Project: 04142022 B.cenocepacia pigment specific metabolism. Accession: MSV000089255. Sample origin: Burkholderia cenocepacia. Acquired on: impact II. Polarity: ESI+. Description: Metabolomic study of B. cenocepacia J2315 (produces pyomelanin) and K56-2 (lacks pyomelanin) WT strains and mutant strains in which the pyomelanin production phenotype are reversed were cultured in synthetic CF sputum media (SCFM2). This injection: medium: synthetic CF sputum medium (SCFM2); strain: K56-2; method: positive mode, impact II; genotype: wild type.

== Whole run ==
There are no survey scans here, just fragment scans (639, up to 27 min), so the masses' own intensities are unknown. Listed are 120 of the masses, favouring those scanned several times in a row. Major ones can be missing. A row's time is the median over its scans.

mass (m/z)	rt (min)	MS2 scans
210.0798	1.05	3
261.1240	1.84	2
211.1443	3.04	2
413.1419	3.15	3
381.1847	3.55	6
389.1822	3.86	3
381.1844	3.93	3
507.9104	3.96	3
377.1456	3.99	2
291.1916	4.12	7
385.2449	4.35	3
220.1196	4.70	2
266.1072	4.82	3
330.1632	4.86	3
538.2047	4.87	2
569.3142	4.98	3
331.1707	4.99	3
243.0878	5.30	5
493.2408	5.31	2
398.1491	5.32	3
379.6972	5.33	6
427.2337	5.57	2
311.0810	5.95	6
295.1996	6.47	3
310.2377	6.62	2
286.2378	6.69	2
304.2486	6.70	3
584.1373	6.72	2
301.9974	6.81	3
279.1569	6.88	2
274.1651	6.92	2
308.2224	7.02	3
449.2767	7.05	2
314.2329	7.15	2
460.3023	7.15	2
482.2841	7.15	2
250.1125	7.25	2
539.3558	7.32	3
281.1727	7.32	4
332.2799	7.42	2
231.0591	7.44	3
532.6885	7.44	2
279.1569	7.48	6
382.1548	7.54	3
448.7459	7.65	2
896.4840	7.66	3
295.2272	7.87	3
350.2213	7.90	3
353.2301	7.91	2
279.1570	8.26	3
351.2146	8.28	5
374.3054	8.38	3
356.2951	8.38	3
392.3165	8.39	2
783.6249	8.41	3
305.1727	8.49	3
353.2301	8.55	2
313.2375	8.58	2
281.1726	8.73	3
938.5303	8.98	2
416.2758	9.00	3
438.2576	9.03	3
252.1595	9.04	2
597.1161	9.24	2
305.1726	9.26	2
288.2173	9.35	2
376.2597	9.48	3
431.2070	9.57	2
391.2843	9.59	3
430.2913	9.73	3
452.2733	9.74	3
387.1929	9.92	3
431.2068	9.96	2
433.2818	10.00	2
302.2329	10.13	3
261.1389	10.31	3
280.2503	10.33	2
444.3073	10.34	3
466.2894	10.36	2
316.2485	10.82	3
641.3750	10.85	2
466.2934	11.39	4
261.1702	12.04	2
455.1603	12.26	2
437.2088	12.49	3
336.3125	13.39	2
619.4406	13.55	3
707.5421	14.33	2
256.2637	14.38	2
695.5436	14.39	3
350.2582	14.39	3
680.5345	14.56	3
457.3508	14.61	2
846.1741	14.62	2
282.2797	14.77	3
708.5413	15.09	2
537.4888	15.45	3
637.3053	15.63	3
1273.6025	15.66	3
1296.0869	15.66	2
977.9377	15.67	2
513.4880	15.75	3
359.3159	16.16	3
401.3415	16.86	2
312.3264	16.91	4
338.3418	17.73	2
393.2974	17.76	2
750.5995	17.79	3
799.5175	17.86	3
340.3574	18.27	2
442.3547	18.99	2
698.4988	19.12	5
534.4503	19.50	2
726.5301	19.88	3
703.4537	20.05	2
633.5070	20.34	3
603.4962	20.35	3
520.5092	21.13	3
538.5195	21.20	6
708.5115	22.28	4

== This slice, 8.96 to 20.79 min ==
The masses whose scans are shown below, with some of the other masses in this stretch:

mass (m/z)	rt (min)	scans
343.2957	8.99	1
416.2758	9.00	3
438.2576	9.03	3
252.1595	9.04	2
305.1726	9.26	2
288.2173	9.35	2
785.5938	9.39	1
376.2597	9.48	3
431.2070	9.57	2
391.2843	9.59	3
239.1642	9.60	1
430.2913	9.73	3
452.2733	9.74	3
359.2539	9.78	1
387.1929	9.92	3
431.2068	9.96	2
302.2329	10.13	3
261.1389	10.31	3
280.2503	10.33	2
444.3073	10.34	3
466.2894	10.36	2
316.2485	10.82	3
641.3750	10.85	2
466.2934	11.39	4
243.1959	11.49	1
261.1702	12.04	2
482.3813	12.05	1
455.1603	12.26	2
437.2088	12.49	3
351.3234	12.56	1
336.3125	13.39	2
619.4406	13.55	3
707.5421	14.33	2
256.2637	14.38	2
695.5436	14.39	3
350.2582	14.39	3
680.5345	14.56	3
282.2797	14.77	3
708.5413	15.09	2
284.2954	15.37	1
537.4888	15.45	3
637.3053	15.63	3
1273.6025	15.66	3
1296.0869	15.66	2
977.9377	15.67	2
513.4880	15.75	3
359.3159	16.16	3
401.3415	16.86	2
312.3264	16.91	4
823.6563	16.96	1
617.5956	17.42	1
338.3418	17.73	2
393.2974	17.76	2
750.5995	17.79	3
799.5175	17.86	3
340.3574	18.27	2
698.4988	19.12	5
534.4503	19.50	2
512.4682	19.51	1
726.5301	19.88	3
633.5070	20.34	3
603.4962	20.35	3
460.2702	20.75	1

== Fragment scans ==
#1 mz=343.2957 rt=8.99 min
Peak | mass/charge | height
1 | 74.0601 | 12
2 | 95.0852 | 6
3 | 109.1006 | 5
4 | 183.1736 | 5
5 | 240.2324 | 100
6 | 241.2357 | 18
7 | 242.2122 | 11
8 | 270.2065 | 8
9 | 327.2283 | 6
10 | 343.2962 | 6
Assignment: Fragment formulas: 240.2324 C15H30NO+, 74.0601 C3H8NO+. Ion formula C19H39N2O3+; adduct and structure open. (p = 1.00) Likely class: Carboxylic acids and derivatives.

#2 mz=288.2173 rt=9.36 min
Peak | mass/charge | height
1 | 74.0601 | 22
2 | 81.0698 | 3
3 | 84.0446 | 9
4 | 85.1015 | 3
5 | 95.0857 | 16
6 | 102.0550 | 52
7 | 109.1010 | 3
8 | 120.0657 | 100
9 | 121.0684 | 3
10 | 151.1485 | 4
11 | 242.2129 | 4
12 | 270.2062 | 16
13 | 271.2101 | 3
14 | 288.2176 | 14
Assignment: Ion formula C15H30NO4+; adduct and structure open. (p = 1.00)

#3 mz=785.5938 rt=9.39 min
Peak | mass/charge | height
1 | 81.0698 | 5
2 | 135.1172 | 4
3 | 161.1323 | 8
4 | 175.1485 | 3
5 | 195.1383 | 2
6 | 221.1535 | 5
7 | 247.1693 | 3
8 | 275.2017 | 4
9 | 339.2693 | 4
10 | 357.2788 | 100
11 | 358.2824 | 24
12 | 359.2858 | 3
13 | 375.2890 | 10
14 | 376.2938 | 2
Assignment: Ion formula C48H81O8+; adduct and structure open. (p = 1.00)

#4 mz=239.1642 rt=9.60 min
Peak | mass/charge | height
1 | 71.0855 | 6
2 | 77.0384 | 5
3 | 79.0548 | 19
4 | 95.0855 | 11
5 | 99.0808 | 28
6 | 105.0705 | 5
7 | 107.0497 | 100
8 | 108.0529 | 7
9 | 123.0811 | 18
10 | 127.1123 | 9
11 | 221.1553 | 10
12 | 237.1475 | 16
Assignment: Ion formula C14H23O3+; adduct and structure open. (p = 0.99)

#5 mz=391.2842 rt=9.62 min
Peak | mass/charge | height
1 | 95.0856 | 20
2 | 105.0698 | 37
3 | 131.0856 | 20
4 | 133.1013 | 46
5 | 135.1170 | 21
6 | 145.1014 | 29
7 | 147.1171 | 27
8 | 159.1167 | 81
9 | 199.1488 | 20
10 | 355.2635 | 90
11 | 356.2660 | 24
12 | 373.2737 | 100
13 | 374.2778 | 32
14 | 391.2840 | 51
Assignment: Peaks explained: 373.2737 C24H37O3+, 355.2635 C24H35O2+, 159.1167 C12H15+, 133.1013 C10H13+. C24H39O4+; most likely C24H38O4 as [M+H]+. No structure assigned. (p = 0.81).
Possible structures for C24H38O4 [M+H]+ (probability): CC(CCC(=O)O)C1CCC2C3CC(=O)C4CC(O)CCC4(C)C3CCC12C: 9% | 3beta,7beta-Dihydroxychol-5-en-24-oic Acid, CC(CCC(=O)O)C1CCC2C3C(O)C=C4CC(O)CCC4(C)C3CCC12C: 5% | something else: 86%

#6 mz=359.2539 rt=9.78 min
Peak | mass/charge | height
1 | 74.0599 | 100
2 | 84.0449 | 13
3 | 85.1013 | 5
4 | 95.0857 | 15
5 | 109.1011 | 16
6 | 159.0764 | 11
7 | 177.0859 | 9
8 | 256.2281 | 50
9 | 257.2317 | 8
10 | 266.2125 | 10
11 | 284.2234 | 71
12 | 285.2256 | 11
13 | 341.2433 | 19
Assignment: C18H35N2O5+; most likely C18H34N2O5 as [M+H]+. No structure assigned. (p = 0.99)

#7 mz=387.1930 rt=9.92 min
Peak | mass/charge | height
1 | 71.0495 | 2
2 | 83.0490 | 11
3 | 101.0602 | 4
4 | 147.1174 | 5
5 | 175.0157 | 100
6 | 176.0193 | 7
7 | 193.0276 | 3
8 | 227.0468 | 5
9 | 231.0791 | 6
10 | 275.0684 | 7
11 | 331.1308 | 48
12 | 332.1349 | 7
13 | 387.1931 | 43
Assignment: Assigned product ions: 331.1308 C15H24O6P+, 175.0157 C6H8O4P+, 83.0490 C5H7O+. Best ion formula, uncertain: C19H32O6P+. (p = 0.66).
Possible structures for C19H31O6P [M+H]+ (probability): CC(C)(C)c1ccc(OP2(=O)OCC(CO)(CO)CO2)c(C(C)(C)C)c1 (in silico): 18% | something else: 82%

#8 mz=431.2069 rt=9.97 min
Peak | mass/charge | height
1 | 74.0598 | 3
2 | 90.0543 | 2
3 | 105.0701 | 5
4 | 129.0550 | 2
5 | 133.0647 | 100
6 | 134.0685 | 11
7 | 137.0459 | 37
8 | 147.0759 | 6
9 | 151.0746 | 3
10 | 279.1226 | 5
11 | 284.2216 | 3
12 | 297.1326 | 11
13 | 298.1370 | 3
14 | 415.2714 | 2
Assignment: C24H31O7+; most likely C24H30O7 as [M+H]+. No structure assigned. (p = 0.89) Likely class: Benzene and substituted derivatives.

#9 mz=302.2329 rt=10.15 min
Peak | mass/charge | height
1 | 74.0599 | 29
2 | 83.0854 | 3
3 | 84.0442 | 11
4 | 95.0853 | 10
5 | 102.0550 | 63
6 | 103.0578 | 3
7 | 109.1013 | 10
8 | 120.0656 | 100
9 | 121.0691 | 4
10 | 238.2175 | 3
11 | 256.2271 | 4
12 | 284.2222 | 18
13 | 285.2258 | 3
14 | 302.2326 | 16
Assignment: C16H32NO4+; most likely C16H31NO4 as [M+H]+. No structure assigned. (p = 0.99).
Possible structures for C16H31NO4 [M+H]+ (probability): Thr-C12:0, CCCCCCCCCCCC(=O)NC(C(=O)O)C(C)O: 21% | something else: 79%

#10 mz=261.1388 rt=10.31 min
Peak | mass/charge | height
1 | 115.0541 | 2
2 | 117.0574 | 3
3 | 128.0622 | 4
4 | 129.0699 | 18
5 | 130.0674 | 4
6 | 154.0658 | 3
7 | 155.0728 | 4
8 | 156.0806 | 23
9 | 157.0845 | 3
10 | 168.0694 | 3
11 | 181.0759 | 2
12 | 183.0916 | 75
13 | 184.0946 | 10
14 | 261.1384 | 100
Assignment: [M+H]+ of C18H16N2; a weak lead is 2,5-dibenzylpyrazine, c1ccc(Cc2cnc(Cc3ccccc3)cn2)cc1 or something close to it. (p = 0.58).
Possible structures for C18H16N2 [M+H]+ (probability): 2,5-dibenzylpyrazine, c1ccc(Cc2cnc(Cc3ccccc3)cn2)cc1: 37% | 4,6-dibenzylpyrimidine, c1ccc(Cc2cc(Cc3ccccc3)ncn2)cc1: 4% | something else: 59%

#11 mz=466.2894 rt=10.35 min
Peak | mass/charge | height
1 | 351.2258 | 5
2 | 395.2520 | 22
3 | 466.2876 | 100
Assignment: C22H41N3NaO6+; most likely C22H41N3O6 as [M+Na]+. No structure assigned. This scan alone may not settle the call. (p = 0.89)

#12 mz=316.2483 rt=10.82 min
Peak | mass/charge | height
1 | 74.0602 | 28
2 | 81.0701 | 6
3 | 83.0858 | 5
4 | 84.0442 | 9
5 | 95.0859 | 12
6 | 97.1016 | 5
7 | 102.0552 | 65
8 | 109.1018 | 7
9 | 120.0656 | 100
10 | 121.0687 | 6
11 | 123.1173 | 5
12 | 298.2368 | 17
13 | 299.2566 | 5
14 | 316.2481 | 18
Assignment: Fragments: 120.0656 C4H10NO3+, 102.0552 C4H8NO2+, 74.0602 C3H8NO+. Ion formula C17H34NO4+; adduct and structure open. (p = 1.00)

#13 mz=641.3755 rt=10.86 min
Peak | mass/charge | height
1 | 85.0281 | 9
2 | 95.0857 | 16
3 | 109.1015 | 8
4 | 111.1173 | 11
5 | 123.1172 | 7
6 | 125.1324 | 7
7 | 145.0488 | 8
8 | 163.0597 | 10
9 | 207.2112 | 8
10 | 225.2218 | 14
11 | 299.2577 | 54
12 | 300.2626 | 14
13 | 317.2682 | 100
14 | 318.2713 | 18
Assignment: Best ion formula, uncertain: C30H57O14+.

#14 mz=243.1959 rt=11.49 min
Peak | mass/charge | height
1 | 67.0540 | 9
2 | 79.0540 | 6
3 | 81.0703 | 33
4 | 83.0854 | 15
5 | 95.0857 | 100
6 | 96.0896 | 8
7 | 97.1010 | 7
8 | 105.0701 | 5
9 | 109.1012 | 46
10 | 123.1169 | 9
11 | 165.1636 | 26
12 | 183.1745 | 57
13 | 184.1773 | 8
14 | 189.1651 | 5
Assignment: Fragment formulas: 183.1745 C12H23O+, 95.0857 C7H11+. Ion formula C14H27O3+; adduct and structure open. (p = 1.00).
Possible structures for C14H26O3 [M+H]+ (probability): [(Z)-12-hydroxydodec-9-enyl] acetate, CC(=O)OCCCCCCCCC=CCCO: 15% | something else: 85%

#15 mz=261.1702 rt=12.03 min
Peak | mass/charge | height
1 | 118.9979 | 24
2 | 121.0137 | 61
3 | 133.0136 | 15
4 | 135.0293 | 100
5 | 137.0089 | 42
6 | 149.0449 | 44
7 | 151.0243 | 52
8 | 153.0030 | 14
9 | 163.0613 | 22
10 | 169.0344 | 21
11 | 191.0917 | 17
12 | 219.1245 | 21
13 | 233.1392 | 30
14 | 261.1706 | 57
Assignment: Precursor loses C2H4 to 233.1392. Fragments with one fitting formula: 149.0449 C5H9O5+.

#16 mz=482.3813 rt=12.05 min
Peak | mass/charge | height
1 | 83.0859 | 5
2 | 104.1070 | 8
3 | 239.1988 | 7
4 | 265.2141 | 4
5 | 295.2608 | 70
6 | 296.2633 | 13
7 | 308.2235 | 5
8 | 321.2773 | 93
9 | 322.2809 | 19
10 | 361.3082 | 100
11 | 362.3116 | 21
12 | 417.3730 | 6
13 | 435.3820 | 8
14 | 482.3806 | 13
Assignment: Fragments with one fitting formula: 104.1070 C5H14NO+, 83.0859 C6H11+.

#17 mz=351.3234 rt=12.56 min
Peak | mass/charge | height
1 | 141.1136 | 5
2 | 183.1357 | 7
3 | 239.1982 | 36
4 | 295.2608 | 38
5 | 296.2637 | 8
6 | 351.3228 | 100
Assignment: Fragment formulas: 295.2608 C15H31N6+, 239.1982 C11H23N6+, 183.1357 C7H15N6+. C19H39N6+; most likely C19H38N6 as [M+H]+. No structure assigned. (p = 0.96).
Possible structures for C19H38N6 [M+H]+ (probability): CC(C)(C)Nc1nc(NC(C)(C)C)nc(N(C(C)(C)C)C(C)(C)C)n1 (in silico): 10% | 2-N,2-N,4-N,6-N-tetrabutyl-1,3,5-triazine-2,4,6-triamine, CCCCNc1nc(NCCCC)nc(N(CCCC)CCCC)n1: 8% | CCCCN(CCCC)c1nc(NC(C)(C)C)nc(NC(C)(C)C)n1 (in silico): 6% | 4-N,6-N-dibutyl-2-N-octyl-1,3,5-triazine-2,4,6-triamine, CCCCCCCCNc1nc(NCCCC)nc(NCCCC)n1: 6% | 2-N,2-N,4-N,4-N-tetrabutyl-1,3,5-triazine-2,4,6-triamine, CCCCN(CCCC)c1nc(N)nc(N(CCCC)CCCC)n1: 5% | something else: 65%

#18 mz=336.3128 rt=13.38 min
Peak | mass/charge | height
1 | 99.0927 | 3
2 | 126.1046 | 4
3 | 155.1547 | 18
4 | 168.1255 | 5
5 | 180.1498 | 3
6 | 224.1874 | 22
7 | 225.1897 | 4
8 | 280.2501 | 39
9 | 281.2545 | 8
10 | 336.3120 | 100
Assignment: Peaks explained: 280.2501 C15H30N5+, 224.1874 C11H22N5+, 155.1547 C9H19N2+, 99.0927 C5H11N2+. Tentatively 2-N,2-N,4-N,4-N-tetrabutyl-1,3,5-triazine-2,4-diamine, CCCCN(CCCC)c1ncnc(N(CCCC)CCCC)n1 (C19H37N5, [M+H]+). (p = 0.60).
Possible structures for C19H37N5 [M+H]+ (probability): 2-N,2-N,4-N,4-N-tetrabutyl-1,3,5-triazine-2,4-diamine, CCCCN(CCCC)c1ncnc(N(CCCC)CCCC)n1: 60% | CC(C)CN(CC(C)C)c1ncnc(N(CC(C)C)CC(C)C)n1 (in silico): 3% | something else: 37%

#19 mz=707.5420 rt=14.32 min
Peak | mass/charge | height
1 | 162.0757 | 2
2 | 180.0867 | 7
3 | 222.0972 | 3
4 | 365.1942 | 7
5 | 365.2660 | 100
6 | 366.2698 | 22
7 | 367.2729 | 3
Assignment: Assigned ions: 365.2660 C20H38NaO4+, 365.1942 C18H30NaO6+. Best ion formula, uncertain: C40H76NaO8+. (p = 0.64)

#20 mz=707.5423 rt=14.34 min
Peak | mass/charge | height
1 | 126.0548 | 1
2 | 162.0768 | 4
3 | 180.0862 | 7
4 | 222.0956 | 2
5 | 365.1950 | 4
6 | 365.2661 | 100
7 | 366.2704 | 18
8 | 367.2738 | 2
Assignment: Best ion formula, uncertain: C40H76NaO8+. (p = 0.64)

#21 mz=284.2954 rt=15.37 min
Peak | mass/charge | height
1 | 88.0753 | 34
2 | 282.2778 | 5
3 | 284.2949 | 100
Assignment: Ion formula C18H38NO+; adduct and structure open. (p = 1.00)

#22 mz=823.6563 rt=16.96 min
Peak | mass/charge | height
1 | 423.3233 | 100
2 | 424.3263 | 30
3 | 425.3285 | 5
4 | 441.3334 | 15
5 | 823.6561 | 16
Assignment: Ion formula C54H88NaO4+; adduct and structure open. (p = 0.94) Likely class: Steroids and steroid derivatives.

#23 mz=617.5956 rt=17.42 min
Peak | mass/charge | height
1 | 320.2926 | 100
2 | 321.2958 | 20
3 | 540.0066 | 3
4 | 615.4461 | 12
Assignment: Ion formula C38H78N2NaO2+; adduct and structure open. (p = 0.94)

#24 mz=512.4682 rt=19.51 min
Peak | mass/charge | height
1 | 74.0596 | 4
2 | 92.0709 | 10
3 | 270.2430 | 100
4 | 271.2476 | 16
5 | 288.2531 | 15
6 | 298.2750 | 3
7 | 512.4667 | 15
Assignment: Best ion formula, uncertain: C31H62NO4+. (p = 0.87)

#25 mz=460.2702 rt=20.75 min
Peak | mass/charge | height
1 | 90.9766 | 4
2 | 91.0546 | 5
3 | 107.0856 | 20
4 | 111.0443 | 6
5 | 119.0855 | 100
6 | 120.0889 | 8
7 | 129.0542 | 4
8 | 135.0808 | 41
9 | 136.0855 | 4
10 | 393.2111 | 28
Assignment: Candidate ion formulas, none certain: C26H38NO6+, score 0.80. Fragments with one fitting formula: 135.0808 C9H11O+, 119.0855 C9H11+, 111.0443 C6H7O2+, 107.0856 C8H11+, 91.0546 C7H7+.

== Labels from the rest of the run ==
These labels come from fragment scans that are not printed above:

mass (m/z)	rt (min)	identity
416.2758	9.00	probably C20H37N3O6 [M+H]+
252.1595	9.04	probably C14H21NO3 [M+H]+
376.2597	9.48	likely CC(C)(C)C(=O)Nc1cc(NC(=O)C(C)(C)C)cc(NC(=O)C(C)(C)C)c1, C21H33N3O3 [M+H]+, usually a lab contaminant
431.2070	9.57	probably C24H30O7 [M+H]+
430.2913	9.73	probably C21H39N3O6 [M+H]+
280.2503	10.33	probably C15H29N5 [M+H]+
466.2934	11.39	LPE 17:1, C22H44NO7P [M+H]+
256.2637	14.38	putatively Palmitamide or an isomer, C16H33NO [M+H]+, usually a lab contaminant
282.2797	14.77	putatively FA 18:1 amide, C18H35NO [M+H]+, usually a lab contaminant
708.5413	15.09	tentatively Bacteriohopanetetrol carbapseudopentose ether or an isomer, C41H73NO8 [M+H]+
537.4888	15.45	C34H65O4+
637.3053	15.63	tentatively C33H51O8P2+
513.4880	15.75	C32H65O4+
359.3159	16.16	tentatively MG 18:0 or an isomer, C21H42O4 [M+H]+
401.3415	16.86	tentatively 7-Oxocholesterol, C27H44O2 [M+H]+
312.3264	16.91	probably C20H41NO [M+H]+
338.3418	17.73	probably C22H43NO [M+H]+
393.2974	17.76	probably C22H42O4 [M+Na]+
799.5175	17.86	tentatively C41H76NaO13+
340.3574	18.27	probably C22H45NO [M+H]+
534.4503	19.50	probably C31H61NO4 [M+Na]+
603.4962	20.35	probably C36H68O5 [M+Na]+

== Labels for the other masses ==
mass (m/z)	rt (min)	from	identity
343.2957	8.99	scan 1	C19H39N2O3+
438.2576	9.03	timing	probably [M+Na]+ of the molecule that gives 416.2758 (C20H37N3O6)
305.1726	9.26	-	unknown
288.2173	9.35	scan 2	C15H30NO4+
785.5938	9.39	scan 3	C48H81O8+
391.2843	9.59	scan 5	probably C24H38O4 [M+H]+
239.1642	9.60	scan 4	C14H23O3+
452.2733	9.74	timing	probably [M+Na]+ of the molecule that gives 430.2913 (C21H39N3O6)
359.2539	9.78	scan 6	probably C18H34N2O5 [M+H]+
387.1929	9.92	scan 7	tentatively C19H32O6P+
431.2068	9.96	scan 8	probably C24H30O7 [M+H]+
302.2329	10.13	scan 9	probably C16H31NO4 [M+H]+
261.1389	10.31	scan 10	tentatively 2,5-dibenzylpyrazine or an isomer, C18H16N2 [M+H]+
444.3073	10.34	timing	probably [M+H]+ of the molecule that gives 466.2894 (C22H41N3O6)
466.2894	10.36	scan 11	probably C22H41N3O6 [M+Na]+
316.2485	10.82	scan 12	C17H34NO4+
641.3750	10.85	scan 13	tentatively C30H57O14+
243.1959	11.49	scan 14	C14H27O3+
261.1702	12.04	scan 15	unknown
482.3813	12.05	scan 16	unknown
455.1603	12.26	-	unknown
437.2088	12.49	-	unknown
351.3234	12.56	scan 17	probably C19H38N6 [M+H]+
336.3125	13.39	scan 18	tentatively 2-N,2-N,4-N,4-N-tetrabutyl-1,3,5-triazine-2,4-diamine, C19H37N5 [M+H]+, usually a lab contaminant
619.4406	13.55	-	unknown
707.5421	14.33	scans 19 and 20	tentatively C40H76NaO8+
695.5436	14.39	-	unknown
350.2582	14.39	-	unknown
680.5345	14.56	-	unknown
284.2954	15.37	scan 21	C18H38NO+
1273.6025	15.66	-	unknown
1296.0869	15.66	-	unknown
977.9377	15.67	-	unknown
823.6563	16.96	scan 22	C54H88NaO4+
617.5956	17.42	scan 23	C38H78N2NaO2+
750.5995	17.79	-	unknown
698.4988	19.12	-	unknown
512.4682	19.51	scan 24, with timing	probably [M+H]+ of the molecule that gives 534.4503 (C31H61NO4)
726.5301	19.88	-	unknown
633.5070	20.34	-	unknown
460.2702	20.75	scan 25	unknown

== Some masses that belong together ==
- At 9.00 min, 2 masses probably come from one molecule, C20H37N3O6: 416.2758 [M+H]+ and 438.2576 [M+Na]+.
- At 9.73 min, 2 masses probably come from one molecule, C21H39N3O6: 430.2913 [M+H]+ and 452.2733 [M+Na]+.
- At 10.36 min, 2 masses probably come from one molecule, C22H41N3O6: 466.2894 [M+Na]+ and 444.3073 [M+H]+.
- At 19.50 min, 2 masses probably come from one molecule, C31H61NO4: 534.4503 [M+Na]+ and 512.4682 [M+H]+.